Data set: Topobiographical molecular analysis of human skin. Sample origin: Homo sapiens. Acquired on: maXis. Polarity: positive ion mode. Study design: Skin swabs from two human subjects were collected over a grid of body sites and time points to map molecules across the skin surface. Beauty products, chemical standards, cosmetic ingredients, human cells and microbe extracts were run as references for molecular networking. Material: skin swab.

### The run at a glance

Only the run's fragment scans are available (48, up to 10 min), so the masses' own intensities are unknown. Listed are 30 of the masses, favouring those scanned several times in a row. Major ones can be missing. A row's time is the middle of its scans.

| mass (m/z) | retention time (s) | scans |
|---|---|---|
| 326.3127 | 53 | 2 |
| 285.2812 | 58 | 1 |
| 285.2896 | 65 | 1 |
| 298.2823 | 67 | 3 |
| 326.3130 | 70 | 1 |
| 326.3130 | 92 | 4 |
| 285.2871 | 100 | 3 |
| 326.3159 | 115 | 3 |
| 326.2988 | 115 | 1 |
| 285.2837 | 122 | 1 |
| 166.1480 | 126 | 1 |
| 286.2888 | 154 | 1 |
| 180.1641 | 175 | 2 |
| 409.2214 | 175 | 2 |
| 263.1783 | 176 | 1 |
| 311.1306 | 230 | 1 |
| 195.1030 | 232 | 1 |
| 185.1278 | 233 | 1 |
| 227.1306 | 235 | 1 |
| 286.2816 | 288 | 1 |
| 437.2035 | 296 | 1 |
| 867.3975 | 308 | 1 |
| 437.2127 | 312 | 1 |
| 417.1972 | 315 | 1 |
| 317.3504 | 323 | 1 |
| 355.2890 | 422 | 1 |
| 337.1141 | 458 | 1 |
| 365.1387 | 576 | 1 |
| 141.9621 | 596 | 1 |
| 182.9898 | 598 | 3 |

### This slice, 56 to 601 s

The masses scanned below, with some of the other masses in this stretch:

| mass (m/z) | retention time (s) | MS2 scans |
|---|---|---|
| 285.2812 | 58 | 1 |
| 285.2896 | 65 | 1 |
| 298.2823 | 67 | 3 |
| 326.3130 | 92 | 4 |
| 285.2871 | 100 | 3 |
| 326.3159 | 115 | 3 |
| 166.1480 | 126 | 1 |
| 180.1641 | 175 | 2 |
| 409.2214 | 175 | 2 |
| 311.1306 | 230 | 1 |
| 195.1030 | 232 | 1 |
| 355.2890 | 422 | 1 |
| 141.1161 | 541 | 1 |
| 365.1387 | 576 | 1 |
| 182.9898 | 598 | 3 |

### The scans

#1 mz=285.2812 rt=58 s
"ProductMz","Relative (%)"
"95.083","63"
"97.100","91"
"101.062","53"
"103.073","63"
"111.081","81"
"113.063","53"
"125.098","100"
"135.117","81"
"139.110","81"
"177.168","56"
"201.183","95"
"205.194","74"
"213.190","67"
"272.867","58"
Tentative composition C18H37O2+.

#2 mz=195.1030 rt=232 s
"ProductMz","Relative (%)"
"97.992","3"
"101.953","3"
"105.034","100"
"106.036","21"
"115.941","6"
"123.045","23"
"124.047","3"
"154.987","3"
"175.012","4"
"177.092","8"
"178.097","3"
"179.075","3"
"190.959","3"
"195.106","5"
Ion C11H15O3+, likely [M+H]+ of C11H14O3; structure open. A better scan would help confirm this. Estimated probability 0.77.
Fragment ions:
- 105.034: C7H5O+ (loss of C4H10O2)
- 123.045: C7H7O2+ (loss of C4H8O)
- 177.092: C11H13O2+ (loss of H2O)
Structure candidates for C11H14O3 [M+H]+, most likely first:
- Tert-Butyl peroxybenzoate, CC(C)(C)OOC(=O)c1ccccc1, p=0.08
- 3-hydroxybutyl benzoate, CC(O)CCOC(=O)c1ccccc1, p=0.08
- none of these, p=0.84

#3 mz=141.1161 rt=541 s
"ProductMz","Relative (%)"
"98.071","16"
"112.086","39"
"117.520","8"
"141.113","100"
Ion C6H13N4+, likely [M+H]+ of C6H12N4; structure open. Estimated probability 0.83.
Fragment ions:
- 98.071: C4H8N3+ (loss of C2H5N)
- 112.086: C5H10N3+ (loss of CH3N)
- 141.113: C6H13N4+ precursor
Structure candidates for C6H12N4 [M+H]+, most likely first:
- Methenamine, C1N2CN3CN1CN(C2)C3, p=0.08
- 1,3,6,8-tetrazatricyclo[4.3.1.03,8]decane, C1CN2CN3CN1CN2C3, p=0.05
- none of these, p=0.87

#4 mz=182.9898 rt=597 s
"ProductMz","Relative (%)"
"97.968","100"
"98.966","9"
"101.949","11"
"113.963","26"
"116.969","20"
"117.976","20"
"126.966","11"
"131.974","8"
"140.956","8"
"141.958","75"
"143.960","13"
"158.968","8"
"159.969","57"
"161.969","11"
Reads as inorganic or metal-containing ion. Estimated probability 0.80.

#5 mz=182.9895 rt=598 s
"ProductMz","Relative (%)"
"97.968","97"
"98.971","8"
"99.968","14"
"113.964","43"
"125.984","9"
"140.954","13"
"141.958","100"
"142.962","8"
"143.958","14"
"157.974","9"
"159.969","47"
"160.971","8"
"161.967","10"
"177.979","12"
Reads as inorganic or metal-containing ion. Estimated probability 0.80.

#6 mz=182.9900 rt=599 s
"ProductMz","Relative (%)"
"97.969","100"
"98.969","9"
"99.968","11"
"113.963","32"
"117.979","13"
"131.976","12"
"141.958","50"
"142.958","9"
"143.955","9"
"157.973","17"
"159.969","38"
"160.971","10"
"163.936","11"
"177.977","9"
Reads as inorganic or metal-containing ion. Estimated probability 0.80.

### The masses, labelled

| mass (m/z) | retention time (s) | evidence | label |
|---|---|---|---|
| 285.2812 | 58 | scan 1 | tentatively C18H37O2+ |
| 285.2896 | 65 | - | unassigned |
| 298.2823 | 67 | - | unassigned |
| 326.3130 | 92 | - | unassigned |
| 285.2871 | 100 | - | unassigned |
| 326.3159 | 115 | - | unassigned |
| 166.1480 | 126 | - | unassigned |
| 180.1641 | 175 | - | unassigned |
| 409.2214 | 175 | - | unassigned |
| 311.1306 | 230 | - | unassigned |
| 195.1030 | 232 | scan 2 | probably C11H14O3 [M+H]+ |
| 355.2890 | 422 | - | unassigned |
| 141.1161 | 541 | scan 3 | probably C6H12N4 [M+H]+ |
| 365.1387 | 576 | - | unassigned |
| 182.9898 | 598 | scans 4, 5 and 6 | probably an inorganic or metal-containing ion |